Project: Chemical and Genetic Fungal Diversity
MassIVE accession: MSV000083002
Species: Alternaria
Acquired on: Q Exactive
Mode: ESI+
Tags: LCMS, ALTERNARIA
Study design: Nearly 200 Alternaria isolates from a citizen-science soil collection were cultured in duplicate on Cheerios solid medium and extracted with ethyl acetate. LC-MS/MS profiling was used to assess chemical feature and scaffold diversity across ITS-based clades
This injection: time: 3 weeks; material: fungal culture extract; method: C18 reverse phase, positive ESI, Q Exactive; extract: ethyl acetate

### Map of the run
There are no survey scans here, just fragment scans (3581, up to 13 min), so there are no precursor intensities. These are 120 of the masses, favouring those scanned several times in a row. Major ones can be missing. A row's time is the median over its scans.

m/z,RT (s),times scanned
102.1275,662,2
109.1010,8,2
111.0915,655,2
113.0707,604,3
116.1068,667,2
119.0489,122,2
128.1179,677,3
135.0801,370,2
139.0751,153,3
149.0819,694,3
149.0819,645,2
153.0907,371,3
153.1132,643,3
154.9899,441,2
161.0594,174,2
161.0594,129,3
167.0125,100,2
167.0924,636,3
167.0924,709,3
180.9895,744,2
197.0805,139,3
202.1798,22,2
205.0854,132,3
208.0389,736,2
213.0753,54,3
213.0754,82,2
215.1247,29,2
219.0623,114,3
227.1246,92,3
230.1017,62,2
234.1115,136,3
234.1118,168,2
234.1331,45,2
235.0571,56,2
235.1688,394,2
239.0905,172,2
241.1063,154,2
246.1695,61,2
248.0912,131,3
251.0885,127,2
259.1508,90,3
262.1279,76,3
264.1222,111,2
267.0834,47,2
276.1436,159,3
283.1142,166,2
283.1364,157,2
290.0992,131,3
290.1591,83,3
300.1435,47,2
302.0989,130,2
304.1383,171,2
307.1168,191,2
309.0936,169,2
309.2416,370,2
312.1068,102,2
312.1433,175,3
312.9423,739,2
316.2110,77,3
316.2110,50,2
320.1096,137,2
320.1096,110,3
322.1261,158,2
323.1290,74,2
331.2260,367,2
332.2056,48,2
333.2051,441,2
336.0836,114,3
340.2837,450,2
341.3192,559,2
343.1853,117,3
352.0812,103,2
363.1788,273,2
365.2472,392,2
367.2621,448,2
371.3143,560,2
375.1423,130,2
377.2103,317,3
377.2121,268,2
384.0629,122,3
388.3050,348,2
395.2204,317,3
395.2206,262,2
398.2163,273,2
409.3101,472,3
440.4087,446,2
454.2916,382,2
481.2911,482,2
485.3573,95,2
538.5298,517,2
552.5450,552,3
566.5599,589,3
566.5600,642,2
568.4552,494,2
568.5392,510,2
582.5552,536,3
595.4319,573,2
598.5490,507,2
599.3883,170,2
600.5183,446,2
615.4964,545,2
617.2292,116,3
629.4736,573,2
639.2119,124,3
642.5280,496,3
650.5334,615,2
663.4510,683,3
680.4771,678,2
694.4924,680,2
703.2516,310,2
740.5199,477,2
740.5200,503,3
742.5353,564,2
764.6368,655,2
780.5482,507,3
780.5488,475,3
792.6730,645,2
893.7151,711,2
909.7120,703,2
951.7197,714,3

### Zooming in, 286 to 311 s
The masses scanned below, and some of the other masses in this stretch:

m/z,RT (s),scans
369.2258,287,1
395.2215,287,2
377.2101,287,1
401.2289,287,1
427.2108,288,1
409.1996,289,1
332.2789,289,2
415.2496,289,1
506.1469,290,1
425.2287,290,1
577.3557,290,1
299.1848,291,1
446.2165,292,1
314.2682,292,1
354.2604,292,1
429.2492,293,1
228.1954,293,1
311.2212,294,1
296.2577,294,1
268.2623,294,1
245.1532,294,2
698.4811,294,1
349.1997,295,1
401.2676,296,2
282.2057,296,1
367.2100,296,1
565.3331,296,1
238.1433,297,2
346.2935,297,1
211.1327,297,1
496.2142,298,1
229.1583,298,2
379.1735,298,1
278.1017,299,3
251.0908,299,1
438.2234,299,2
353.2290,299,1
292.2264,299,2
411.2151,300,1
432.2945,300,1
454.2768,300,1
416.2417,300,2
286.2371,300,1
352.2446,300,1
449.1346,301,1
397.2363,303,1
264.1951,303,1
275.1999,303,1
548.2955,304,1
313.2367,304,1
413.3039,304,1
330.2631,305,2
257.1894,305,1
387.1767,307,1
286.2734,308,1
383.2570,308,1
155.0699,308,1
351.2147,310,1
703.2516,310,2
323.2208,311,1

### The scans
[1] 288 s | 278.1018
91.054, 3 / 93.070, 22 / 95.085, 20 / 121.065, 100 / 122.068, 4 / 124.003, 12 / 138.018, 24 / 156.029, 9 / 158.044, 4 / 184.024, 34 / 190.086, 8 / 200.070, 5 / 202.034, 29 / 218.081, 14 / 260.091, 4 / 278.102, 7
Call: [M+H]+ of C14H15NO5, probably MCA17-1, CC=CC=CC=CC(O)=C1C(=O)NC(CC(=O)O)C1=O. Estimated probability 0.73.
Peaks: 278.102 = precursor | 218.081 = C12H12NO3+ from *C1NC(=O)C(=C(O)C=CC=CC=CC)C1=O | 200.070 = C12H10NO2+ (loss of C2H6O3) | 190.086 = C11H12NO2+ (loss of C3H4O3) | 184.024 = C7H6NO5+ from *C(O)=C1C(=O)NC(CC(=O)O)C1=O | 156.029 = C6H6NO4+ | 138.018 = C6H4NO3+ | 121.065 = C8H9O+ | 95.085 = C7H11+ from *C=CC=CC=CC | 93.070 = C7H9+ from *C=CC=CC=CC
Ranked candidates for C14H15NO5 [M+H]+: MCA17-1, CC=CC=CC=CC(O)=C1C(=O)NC(CC(=O)O)C1=O: 0.73 | something else: 0.27

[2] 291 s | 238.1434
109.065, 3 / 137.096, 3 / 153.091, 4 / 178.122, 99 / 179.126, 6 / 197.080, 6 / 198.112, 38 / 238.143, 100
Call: Best ion formula, uncertain: C13H20NO3+. Estimated probability 0.62.
Peaks: 238.143 = precursor | 198.112 = C10H16NO3+ (loss of C3H4) | 178.122 = C11H16NO+ (loss of C2H4O2)

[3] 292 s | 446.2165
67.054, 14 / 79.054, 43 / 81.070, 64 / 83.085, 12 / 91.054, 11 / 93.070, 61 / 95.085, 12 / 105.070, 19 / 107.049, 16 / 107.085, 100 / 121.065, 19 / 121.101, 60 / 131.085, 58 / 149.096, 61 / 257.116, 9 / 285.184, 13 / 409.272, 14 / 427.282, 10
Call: Candidate ion formulas, none certain: C24H32NO7+, score 0.81. Under C24H32NO7+: fragment formulas: 285.184 C19H25O2+, 257.116 C16H17O3+, 149.096 C10H13O+, 131.085 C10H11+, 121.065 C8H9O+, 107.085 C8H11+, 107.049 C7H7O+, 105.070 C8H9+, 95.085 C7H11+, 93.070 C7H9+, 91.054 C7H7+, 83.085 C6H11+, 81.070 C6H9+, 79.054 C6H7+, 67.054 C5H7+.

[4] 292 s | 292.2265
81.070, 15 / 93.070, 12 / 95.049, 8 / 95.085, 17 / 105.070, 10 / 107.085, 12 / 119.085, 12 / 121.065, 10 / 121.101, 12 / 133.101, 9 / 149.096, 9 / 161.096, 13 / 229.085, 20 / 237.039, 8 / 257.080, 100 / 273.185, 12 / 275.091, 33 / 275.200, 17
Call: C18H30NO2+; most likely C18H26O2 as [M+NH4]+. No structure assigned.

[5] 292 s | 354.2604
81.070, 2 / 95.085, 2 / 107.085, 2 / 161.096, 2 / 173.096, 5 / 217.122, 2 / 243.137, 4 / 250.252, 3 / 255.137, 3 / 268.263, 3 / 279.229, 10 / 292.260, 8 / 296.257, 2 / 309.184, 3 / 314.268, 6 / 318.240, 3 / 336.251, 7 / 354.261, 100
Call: C18H37NNaO4+; most likely C18H37NO4 as [M+Na]+. No structure assigned. Estimated probability 0.97.
Peaks: 354.261 = precursor | 336.251 = C18H35NNaO3+ (loss of H2O) | 314.268 = C18H36NO3+ (loss of HNaO) | 296.257 = C18H34NO2+ | 292.260 = C17H35NNaO+ (loss of CH2O3) | 279.229 = C16H32NaO2+ (loss of C2H5NO2) | 268.263 = C17H34NO+ (loss of CH3NaO3) | 250.252 = C17H32N+ | 161.096 = C11H13O+ | 107.085 = C8H11+ | 95.085 = C7H11+ | 81.070 = C6H9+
Ranked candidates for C18H37NO4 [M+Na]+: Simplifungin, CCCCCCC(O)CCCCCCCCC(O)C(N)C(=O)O: 0.13 | something else: 0.87

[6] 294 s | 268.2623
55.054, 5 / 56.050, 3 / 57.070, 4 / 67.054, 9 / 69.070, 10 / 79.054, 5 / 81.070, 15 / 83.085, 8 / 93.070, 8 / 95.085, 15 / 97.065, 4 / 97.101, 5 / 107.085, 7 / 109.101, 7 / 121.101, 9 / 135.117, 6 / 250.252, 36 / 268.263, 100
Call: The ion is C17H34NO+. Estimated probability 1.00.
Peaks: 268.263 = precursor | 250.252 = C17H32N+ (loss of H2O) | 135.117 = C10H15+ | 109.101 = C8H13+ | 107.085 = C8H11+ | 97.101 = C7H13+ | 97.065 = C6H9O+ | 95.085 = C7H11+ | 93.070 = C7H9+ | 83.085 = C6H11+ | 81.070 = C6H9+ | 79.054 = C6H7+ | 69.070 = C5H9+ | 67.054 = C5H7+ | 57.070 = C4H9+ | 56.050 = C3H6N+ | 55.054 = C4H7+

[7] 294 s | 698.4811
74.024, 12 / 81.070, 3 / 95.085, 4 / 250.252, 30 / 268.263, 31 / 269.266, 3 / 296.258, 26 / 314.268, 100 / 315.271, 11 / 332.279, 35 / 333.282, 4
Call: Best ion formula, uncertain: C38H68NO10+. Estimated probability 0.51.
Peaks: 332.279 = C18H38NO4+ | 314.268 = C18H36NO3+ | 296.258 = C18H34NO2+ | 268.263 = C17H34NO+ | 250.252 = C17H32N+ | 74.024 = C2H4NO2+

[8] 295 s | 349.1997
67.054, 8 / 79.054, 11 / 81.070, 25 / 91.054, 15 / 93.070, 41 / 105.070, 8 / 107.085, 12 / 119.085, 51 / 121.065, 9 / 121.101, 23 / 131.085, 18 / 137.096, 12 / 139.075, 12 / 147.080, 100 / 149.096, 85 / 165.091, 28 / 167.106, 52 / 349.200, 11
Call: C20H29O5+; most likely C20H28O5 as [M+H]+. No structure assigned. Estimated probability 0.84.
Peaks: 349.200 = precursor | 167.106 = C10H15O2+ | 165.091 = C10H13O2+ | 149.096 = C10H13O+ | 147.080 = C10H11O+ | 139.075 = C8H11O2+ | 137.096 = C9H13O+ | 131.085 = C10H11+ | 121.065 = C8H9O+ | 119.085 = C9H11+ | 107.085 = C8H11+ | 105.070 = C8H9+ | 93.070 = C7H9+ | 91.054 = C7H7+ | 81.070 = C6H9+ | 79.054 = C6H7+ | 67.054 = C5H7+

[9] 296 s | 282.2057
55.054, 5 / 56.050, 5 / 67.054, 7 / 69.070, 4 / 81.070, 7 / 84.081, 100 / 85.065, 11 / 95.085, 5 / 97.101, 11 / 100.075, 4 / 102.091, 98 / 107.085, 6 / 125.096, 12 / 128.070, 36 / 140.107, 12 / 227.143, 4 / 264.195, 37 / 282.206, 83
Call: C16H28NO3+; most likely C16H27NO3 as [M+H]+. No structure assigned. Estimated probability 0.95.
Peaks: 282.206 = precursor | 264.195 = C16H26NO2+ (loss of H2O) | 140.107 = C8H14NO+ | 128.070 = C6H10NO2+ | 125.096 = C8H13O+ | 107.085 = C8H11+ | 102.091 = C5H12NO+ | 100.075 = C5H10NO+ | 97.101 = C7H13+ | 95.085 = C7H11+ | 85.065 = C5H9O+ | 84.081 = C5H10N+ | 81.070 = C6H9+ | 69.070 = C5H9+ | 67.054 = C5H7+ | 56.050 = C3H6N+ | 55.054 = C4H7+
Ranked candidates for C16H27NO3 [M+H]+: CC=CCCCCC(=O)C(C)C(=O)N1CCCC1CO: 0.25 | something else: 0.75

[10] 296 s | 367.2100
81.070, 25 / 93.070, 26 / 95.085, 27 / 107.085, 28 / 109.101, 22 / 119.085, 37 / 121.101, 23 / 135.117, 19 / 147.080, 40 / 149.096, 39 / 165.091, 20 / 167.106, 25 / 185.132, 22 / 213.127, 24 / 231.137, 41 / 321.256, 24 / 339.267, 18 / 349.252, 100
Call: Best ion formula, uncertain: C20H31O6+. This ion alone may not settle the call. Estimated probability 0.71.
Peaks: 231.137 = C15H19O2+ | 185.132 = C14H17+ | 167.106 = C10H15O2+ | 165.091 = C10H13O2+ | 149.096 = C10H13O+ | 147.080 = C10H11O+ | 135.117 = C10H15+ | 119.085 = C9H11+ | 109.101 = C8H13+ | 107.085 = C8H11+ | 95.085 = C7H11+ | 93.070 = C7H9+ | 81.070 = C6H9+

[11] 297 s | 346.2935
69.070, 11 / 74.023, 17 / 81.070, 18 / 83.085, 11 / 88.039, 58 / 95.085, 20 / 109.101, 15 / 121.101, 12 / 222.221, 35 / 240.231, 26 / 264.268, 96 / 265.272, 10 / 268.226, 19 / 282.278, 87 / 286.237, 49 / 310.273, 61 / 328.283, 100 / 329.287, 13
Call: C19H40NO4+; most likely C19H39NO4 as [M+H]+. No structure assigned. Estimated probability 0.85.
Peaks: 328.283 = C19H38NO3+ (loss of H2O) | 310.273 = C19H36NO2+ (loss of 2 H2O) | 286.237 = C16H32NO3+ (loss of C3H8O) | 282.278 = C18H36NO+ (loss of CH2O2 + H2O) | 268.226 = C16H30NO2+ | 264.268 = C18H34N+ | 240.231 = C15H30NO+ | 109.101 = C8H13+ | 95.085 = C7H11+ | 88.039 = C3H6NO2+ | 83.085 = C6H11+ | 81.070 = C6H9+ | 74.023 = C2H4NO2+ | 69.070 = C5H9+

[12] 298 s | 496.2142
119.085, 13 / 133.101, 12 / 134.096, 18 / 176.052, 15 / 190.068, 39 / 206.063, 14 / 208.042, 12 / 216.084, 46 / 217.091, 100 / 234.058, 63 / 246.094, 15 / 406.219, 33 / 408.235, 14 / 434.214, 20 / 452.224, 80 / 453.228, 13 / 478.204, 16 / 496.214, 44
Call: Candidate ion formulas, none certain: C28H34NO5S+, score 0.70; C22H35NNaO10+, score 0.25. Under C28H34NO5S+: assigned ions: 478.204 C28H32NO4S+, 452.224 C27H34NO3S+, 434.214 C27H32NO2S+, 408.235 C26H34NOS+, 406.219 C26H32NOS+, 246.094 C14H16NOS+, 234.058 C12H12NO2S+, 216.084 C13H14NS+, 208.042 C10H10NO2S+, 206.063 C11H12NOS+, 190.068 C11H12NS+, 176.052 C10H10NS+, 134.096 C9H12N+, 133.101 C10H13+, 119.085 C9H11+. Losses from the precursor: H2O to 478.204, CO2 to 452.224.

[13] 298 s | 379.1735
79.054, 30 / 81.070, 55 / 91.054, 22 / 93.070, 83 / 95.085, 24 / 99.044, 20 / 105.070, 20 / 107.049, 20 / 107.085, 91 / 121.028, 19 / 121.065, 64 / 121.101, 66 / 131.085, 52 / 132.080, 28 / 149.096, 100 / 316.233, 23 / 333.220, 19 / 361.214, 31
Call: Best ion formula, uncertain: C20H27O7+. Estimated probability 0.81.
Peaks: 149.096 = C10H13O+ | 131.085 = C10H11+ | 121.065 = C8H9O+ | 121.028 = C7H5O2+ | 107.085 = C8H11+ | 107.049 = C7H7O+ | 105.070 = C8H9+ | 99.044 = C5H7O2+ | 95.085 = C7H11+ | 93.070 = C7H9+ | 91.054 = C7H7+ | 81.070 = C6H9+ | 79.054 = C6H7+

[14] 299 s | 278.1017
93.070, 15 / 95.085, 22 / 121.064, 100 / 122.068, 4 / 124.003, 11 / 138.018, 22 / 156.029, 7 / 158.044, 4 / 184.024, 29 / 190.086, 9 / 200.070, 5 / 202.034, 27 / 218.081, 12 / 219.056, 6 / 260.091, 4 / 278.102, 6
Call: [M+H]+ of C14H15NO5, probably MCA17-1, CC=CC=CC=CC(O)=C1C(=O)NC(CC(=O)O)C1=O. Estimated probability 0.73.
Peaks: 278.102 = precursor | 218.081 = C12H12NO3+ from *C1NC(=O)C(=C(O)C=CC=CC=CC)C1=O | 200.070 = C12H10NO2+ (loss of C2H6O3) | 190.086 = C11H12NO2+ (loss of C3H4O3) | 184.024 = C7H6NO5+ from *C(O)=C1C(=O)NC(CC(=O)O)C1=O | 158.044 = C6H8NO4+ | 156.029 = C6H6NO4+ | 138.018 = C6H4NO3+ | 121.064 = C8H9O+ | 95.085 = C7H11+ from *C=CC=CC=CC | 93.070 = C7H9+ from *C=CC=CC=CC
Ranked candidates for C14H15NO5 [M+H]+: MCA17-1, CC=CC=CC=CC(O)=C1C(=O)NC(CC(=O)O)C1=O: 0.73 | something else: 0.27

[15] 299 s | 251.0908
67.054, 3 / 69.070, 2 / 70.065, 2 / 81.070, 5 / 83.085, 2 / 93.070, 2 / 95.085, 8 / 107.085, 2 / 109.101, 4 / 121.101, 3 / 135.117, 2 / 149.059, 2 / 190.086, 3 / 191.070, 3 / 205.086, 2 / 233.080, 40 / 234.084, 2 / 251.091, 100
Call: [M+H]+ of C13H14O5: Citrinin, CC1=C2C(=COC(C)C2C)C(=O)C(C(=O)O)=C1O. Estimated probability 1.00.
Peaks: 251.091 = precursor | 233.080 = C13H13O4+ (loss of H2O) | 205.086 = C12H13O3+ (loss of CH2O2) | 191.070 = C11H11O3+ (loss of C2H4O2) | 149.059 = C9H9O2+ | 135.117 = C10H15+ | 107.085 = C8H11+ | 95.085 = C7H11+ | 93.070 = C7H9+ | 81.070 = C6H9+ | 69.070 = C5H9+ | 67.054 = C5H7+
Ranked candidates for C13H14O5 [M+H]+: Citrinin, CC1=C2C(=COC(C)C2C)C(=O)C(C(=O)O)=C1O: 1.00 | something else: 0.00

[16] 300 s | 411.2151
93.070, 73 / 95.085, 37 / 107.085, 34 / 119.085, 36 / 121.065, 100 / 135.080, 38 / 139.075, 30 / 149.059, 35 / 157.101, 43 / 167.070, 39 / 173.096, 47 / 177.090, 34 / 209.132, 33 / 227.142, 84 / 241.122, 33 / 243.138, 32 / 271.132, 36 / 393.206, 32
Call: Level 4: C25H31O5+.
Peaks: 393.206 = C25H29O4+ (loss of H2O) | 271.132 = C17H19O3+ | 243.138 = C16H19O2+ | 241.122 = C16H17O2+ | 227.142 = C16H19O+ | 209.132 = C16H17+ | 177.090 = C11H13O2+ | 173.096 = C12H13O+ | 167.070 = C9H11O3+ | 157.101 = C12H13+ | 149.059 = C9H9O2+ | 139.075 = C8H11O2+ | 135.080 = C9H11O+ | 121.065 = C8H9O+ | 119.085 = C9H11+ | 107.085 = C8H11+ | 95.085 = C7H11+ | 93.070 = C7H9+

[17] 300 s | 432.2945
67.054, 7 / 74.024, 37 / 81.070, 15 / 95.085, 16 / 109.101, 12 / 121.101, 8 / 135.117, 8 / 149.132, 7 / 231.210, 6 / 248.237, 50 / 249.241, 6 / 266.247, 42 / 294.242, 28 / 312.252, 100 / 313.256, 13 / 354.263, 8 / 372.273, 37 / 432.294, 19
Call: C22H42NO7+; most likely C22H41NO7 as [M+H]+. No structure assigned. Estimated probability 0.99.
Peaks: 432.294 = precursor | 372.273 = C20H38NO5+ (loss of C2H4O2) | 354.263 = C20H36NO4+ (loss of C2H6O3) | 312.252 = C18H34NO3+ | 294.242 = C18H32NO2+ | 266.247 = C17H32NO+ | 248.237 = C17H30N+ | 231.210 = C17H27+ | 149.132 = C11H17+ | 135.117 = C10H15+ | 109.101 = C8H13+ | 95.085 = C7H11+ | 81.070 = C6H9+ | 74.024 = C2H4NO2+ | 67.054 = C5H7+

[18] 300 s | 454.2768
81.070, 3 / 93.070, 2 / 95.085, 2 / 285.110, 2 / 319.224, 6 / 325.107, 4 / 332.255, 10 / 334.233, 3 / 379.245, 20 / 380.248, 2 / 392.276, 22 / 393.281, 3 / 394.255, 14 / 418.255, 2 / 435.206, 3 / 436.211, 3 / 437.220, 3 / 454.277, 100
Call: Comes out with scan 17, and the two masses fit one molecule, C22H41NO7, as [M+H]+ there and [M+Na]+ here. So this ion is probably C22H41NNaO7+.
Peaks: 454.277 = precursor | 394.255 = C20H37NNaO5+ (loss of C2H4O2) | 392.276 = C21H39NNaO4+ (loss of CH2O3) | 379.245 = C20H36NaO5+ (loss of C2H5NO2) | 334.233 = C18H33NNaO3+ | 332.255 = C19H35NNaO2+ | 319.224 = C18H32NaO3+ | 95.085 = C7H11+ | 93.070 = C7H9+ | 81.070 = C6H9+
Ranked candidates for C22H41NO7 [M+Na]+: Sphingofungin C, CCCCCCC(O)CCCCCCC=CC(OC(C)=O)C(O)C(O)C(N)C(=O)O: 0.07 | 4-acetyloxy-2-amino-3,5,14-trihydroxyicos-6-enoic acid, CCCCCCC(O)CCCCCCC=CC(O)C(OC(C)=O)C(O)C(N)C(=O)O: 0.04 | something else: 0.89

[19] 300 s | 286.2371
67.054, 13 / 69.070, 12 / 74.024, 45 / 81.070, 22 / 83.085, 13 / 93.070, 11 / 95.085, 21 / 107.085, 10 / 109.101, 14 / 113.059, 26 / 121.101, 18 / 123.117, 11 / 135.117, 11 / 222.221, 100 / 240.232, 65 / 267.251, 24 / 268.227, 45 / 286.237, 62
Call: The ion is C16H32NO3+. Estimated probability 1.00.
Peaks: 286.237 = precursor | 268.227 = C16H30NO2+ (loss of H2O) | 240.232 = C15H30NO+ (loss of CH2O2) | 222.221 = C15H28N+ (loss of CH2O2 + H2O) | 135.117 = C10H15+ | 123.117 = C9H15+ | 113.059 = C6H9O2+ | 109.101 = C8H13+ | 107.085 = C8H11+ | 95.085 = C7H11+ | 93.070 = C7H9+ | 83.085 = C6H11+ | 81.070 = C6H9+ | 74.024 = C2H4NO2+ | 69.070 = C5H9+ | 67.054 = C5H7+

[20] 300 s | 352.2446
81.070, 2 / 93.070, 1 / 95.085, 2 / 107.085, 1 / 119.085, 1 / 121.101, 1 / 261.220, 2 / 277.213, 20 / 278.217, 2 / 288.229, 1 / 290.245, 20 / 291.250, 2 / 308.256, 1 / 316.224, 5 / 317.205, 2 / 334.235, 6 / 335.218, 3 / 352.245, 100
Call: C18H35NNaO4+; most likely C18H35NO4 as [M+Na]+. No structure assigned. Estimated probability 0.96.
Peaks: 352.245 = precursor | 335.218 = C18H32NaO4+ (loss of NH3) | 334.235 = C18H33NNaO3+ (loss of H2O) | 308.256 = C17H35NNaO2+ (loss of CO2) | 290.245 = C17H33NNaO+ (loss of CH2O3) | 288.229 = C17H31NNaO+ (loss of CH2O2 + H2O) | 277.213 = C16H30NaO2+ (loss of C2H5NO2) | 261.220 = C18H29O+ | 119.085 = C9H11+ | 107.085 = C8H11+ | 95.085 = C7H11+ | 93.070 = C7H9+ | 81.070 = C6H9+

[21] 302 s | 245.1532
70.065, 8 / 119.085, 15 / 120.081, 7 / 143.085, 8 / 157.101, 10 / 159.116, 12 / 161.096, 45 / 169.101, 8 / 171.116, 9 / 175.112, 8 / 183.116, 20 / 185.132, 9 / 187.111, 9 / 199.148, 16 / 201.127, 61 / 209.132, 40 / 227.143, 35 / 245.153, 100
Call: Level 4: C16H21O2+.
Peaks: 245.153 = precursor | 227.143 = C16H19O+ (loss of H2O) | 209.132 = C16H17+ (loss of 2 H2O) | 201.127 = C14H17O+ (loss of C2H4O) | 199.148 = C15H19+ (loss of CH2O2) | 187.111 = C13H15O+ (loss of C3H6O) | 185.132 = C14H17+ (loss of C2H4O2) | 183.116 = C14H15+ (loss of C2H6O2) | 175.112 = C12H15O+ (loss of C4H6O) | 171.116 = C13H15+ (loss of C3H6O2) | 169.101 = C13H13+ (loss of C3H8O2) | 161.096 = C11H13O+ (loss of C5H8O) | 159.116 = C12H15+ (loss of C4H6O2) | 157.101 = C12H13+ (loss of C4H8O2) | 143.085 = C11H11+ | 119.085 = C9H11+

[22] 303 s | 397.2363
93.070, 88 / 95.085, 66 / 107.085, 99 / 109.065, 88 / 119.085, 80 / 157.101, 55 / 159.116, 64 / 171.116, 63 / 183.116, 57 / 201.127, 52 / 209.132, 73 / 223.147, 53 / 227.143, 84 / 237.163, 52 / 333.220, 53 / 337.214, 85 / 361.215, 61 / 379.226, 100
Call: The ion is C25H33O4+. Estimated probability 1.00.
Peaks: 379.226 = C25H31O3+ (loss of H2O) | 361.215 = C25H29O2+ (loss of 2 H2O) | 333.220 = C24H29O+ (loss of CH2O2 + H2O) | 237.163 = C18H21+ | 227.143 = C16H19O+ | 223.147 = C17H19+ | 209.132 = C16H17+ | 201.127 = C14H17O+ | 183.116 = C14H15+ | 171.116 = C13H15+ | 159.116 = C12H15+ | 157.101 = C12H13+ | 119.085 = C9H11+ | 109.065 = C7H9O+ | 107.085 = C8H11+ | 95.085 = C7H11+ | 93.070 = C7H9+

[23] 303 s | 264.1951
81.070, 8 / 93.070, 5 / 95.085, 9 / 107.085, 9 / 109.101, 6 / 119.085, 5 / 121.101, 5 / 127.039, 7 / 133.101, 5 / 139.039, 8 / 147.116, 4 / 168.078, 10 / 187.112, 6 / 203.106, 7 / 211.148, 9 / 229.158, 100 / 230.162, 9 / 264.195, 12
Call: C16H26NO2+; most likely C16H22O2 as [M+NH4]+. No structure assigned. Estimated probability 0.95.
Peaks: 264.195 = precursor | 229.158 = C16H21O+ (loss of H2O + NH3) | 211.148 = C16H19+ (loss of 2 H2O + NH3) | 187.112 = C13H15O+ | 147.116 = C11H15+ | 133.101 = C10H13+ | 119.085 = C9H11+ | 109.101 = C8H13+ | 107.085 = C8H11+ | 95.085 = C7H11+ | 93.070 = C7H9+ | 81.070 = C6H9+

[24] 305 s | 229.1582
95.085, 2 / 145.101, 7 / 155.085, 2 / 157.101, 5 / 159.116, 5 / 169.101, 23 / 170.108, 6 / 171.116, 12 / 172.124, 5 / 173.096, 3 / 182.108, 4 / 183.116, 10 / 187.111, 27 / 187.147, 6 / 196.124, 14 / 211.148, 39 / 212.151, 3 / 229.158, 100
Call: Appears at about the same time as scan 23, and together they fit one molecule, C16H22O2, as [M+NH4]+ there and [M+H-H2O]+ here. The ion is then C16H21O+.
Peaks: 229.158 = precursor | 211.148 = C16H19+ (loss of H2O) | 196.124 = C15H16+• | 187.147 = C14H19+ (loss of C2H2O) | 187.111 = C13H15O+ (loss of C3H6) | 183.116 = C14H15+ (loss of C2H6O) | 173.096 = C12H13O+ (loss of C4H8) | 172.124 = C13H16+• | 171.116 = C13H15+ (loss of C3H6O) | 170.108 = C13H14+• | 169.101 = C13H13+ (loss of C3H8O) | 159.116 = C12H15+ (loss of C4H6O) | 157.101 = C12H13+ (loss of C4H8O) | 155.085 = C12H11+ (loss of C4H10O) | 145.101 = C11H13+ (loss of C5H8O) | 95.085 = C7H11+

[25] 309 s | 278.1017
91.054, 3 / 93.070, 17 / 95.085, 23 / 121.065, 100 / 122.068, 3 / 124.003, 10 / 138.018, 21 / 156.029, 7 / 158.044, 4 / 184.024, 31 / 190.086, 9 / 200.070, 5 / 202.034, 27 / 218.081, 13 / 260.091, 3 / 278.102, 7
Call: [M+H]+ of C14H15NO5, probably MCA17-1, CC=CC=CC=CC(O)=C1C(=O)NC(CC(=O)O)C1=O. Estimated probability 0.74.
Peaks: 278.102 = precursor | 218.081 = C12H12NO3+ from *C1NC(=O)C(=C(O)C=CC=CC=CC)C1=O | 200.070 = C12H10NO2+ (loss of C2H6O3) | 190.086 = C11H12NO2+ (loss of C3H4O3) | 184.024 = C7H6NO5+ from *C(O)=C1C(=O)NC(CC(=O)O)C1=O | 156.029 = C6H6NO4+ | 138.018 = C6H4NO3+ | 121.065 = C8H9O+ | 95.085 = C7H11+ from *C=CC=CC=CC | 93.070 = C7H9+ from *C=CC=CC=CC
Ranked candidates for C14H15NO5 [M+H]+: MCA17-1, CC=CC=CC=CC(O)=C1C(=O)NC(CC(=O)O)C1=O: 0.74 | something else: 0.26

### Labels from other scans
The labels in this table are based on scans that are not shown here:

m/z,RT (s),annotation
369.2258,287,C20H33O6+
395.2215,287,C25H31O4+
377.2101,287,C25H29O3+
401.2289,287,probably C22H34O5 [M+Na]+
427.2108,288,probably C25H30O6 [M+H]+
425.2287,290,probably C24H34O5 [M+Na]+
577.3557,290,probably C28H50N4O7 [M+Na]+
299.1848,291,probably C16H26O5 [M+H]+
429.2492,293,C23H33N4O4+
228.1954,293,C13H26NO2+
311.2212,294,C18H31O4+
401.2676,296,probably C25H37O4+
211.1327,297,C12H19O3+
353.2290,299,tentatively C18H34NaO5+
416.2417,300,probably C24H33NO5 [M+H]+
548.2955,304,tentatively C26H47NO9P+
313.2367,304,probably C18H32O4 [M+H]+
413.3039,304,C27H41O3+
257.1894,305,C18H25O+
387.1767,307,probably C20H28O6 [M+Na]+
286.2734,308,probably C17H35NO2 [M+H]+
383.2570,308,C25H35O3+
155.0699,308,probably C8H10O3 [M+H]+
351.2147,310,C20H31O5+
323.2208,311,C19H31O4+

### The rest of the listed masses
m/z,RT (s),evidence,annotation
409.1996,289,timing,probably [M+H-H2O]+ of the molecule that gives 427.2108 (C25H30O6)
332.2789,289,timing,probably [M+H]+ of the molecule that gives 354.2604 (C18H37NO4)
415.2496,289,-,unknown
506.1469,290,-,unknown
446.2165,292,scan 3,unknown
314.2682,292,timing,probably [M+H-H2O]+ of the molecule that gives 354.2604 (C18H37NO4)
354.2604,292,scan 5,probably C18H37NO4 [M+Na]+
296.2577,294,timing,probably [M+H-2H2O]+ of the molecule that gives 354.2604 (C18H37NO4)
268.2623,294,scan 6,C17H34NO+
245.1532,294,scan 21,C16H21O2+
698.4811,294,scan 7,tentatively C38H68NO10+
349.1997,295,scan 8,probably C20H28O5 [M+H]+
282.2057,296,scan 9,probably C16H27NO3 [M+H]+
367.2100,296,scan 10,tentatively C20H31O6+
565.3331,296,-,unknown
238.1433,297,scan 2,tentatively C13H20NO3+
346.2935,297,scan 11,probably C19H39NO4 [M+H]+
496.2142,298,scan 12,unknown
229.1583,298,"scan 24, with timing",probably [M+H-H2O]+ of the molecule that gives 264.1951 (C16H22O2)
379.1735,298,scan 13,tentatively C20H27O7+
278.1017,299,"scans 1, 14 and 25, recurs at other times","likely MCA17-1, C14H15NO5 [M+H]+ (perhaps background, or a peak's tail)"
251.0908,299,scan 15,"Citrinin, C13H14O5 [M+H]+"
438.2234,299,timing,probably [M+Na]+ of the molecule that gives 416.2417 (C24H33NO5)
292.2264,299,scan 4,probably C18H26O2 [M+NH4]+
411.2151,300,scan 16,C25H31O5+
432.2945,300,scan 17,probably C22H41NO7 [M+H]+
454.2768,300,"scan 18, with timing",probably [M+Na]+ of the molecule that gives 432.2945 (C22H41NO7)
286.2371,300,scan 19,C16H32NO3+
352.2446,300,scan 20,probably C18H35NO4 [M+Na]+
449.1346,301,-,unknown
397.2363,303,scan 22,C25H33O4+
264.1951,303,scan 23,probably C16H22O2 [M+NH4]+
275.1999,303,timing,probably [M+H]+ of the molecule that gives 292.2264 (C18H26O2)
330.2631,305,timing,probably [M+H]+ of the molecule that gives 352.2446 (C18H35NO4)
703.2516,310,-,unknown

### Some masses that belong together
- At 288 s, 2 masses probably come from one molecule, C25H30O6: 427.2108 [M+H]+ and 409.1996 [M+H-H2O]+.
- At 292 s, 4 masses probably come from one molecule, C18H37NO4: 354.2604 [M+Na]+, 332.2789 [M+H]+, 314.2682 [M+H-H2O]+ and 296.2577 [M+H-2H2O]+.
- At 299 s, 2 masses probably come from one molecule, C18H26O2: 292.2264 [M+NH4]+ and 275.1999 [M+H]+.
- At 300 s, 2 masses probably come from one molecule, C22H41NO7: 432.2945 [M+H]+ and 454.2768 [M+Na]+.
- At 300 s, 2 masses probably come from one molecule, C24H33NO5: 416.2417 [M+H]+ and 438.2234 [M+Na]+.
- At 300 s, 2 masses probably come from one molecule, C18H35NO4: 352.2446 [M+Na]+ and 330.2631 [M+H]+.
- At 303 s, 2 masses probably come from one molecule, C16H22O2: 264.1951 [M+NH4]+ and 229.1583 [M+H-H2O]+.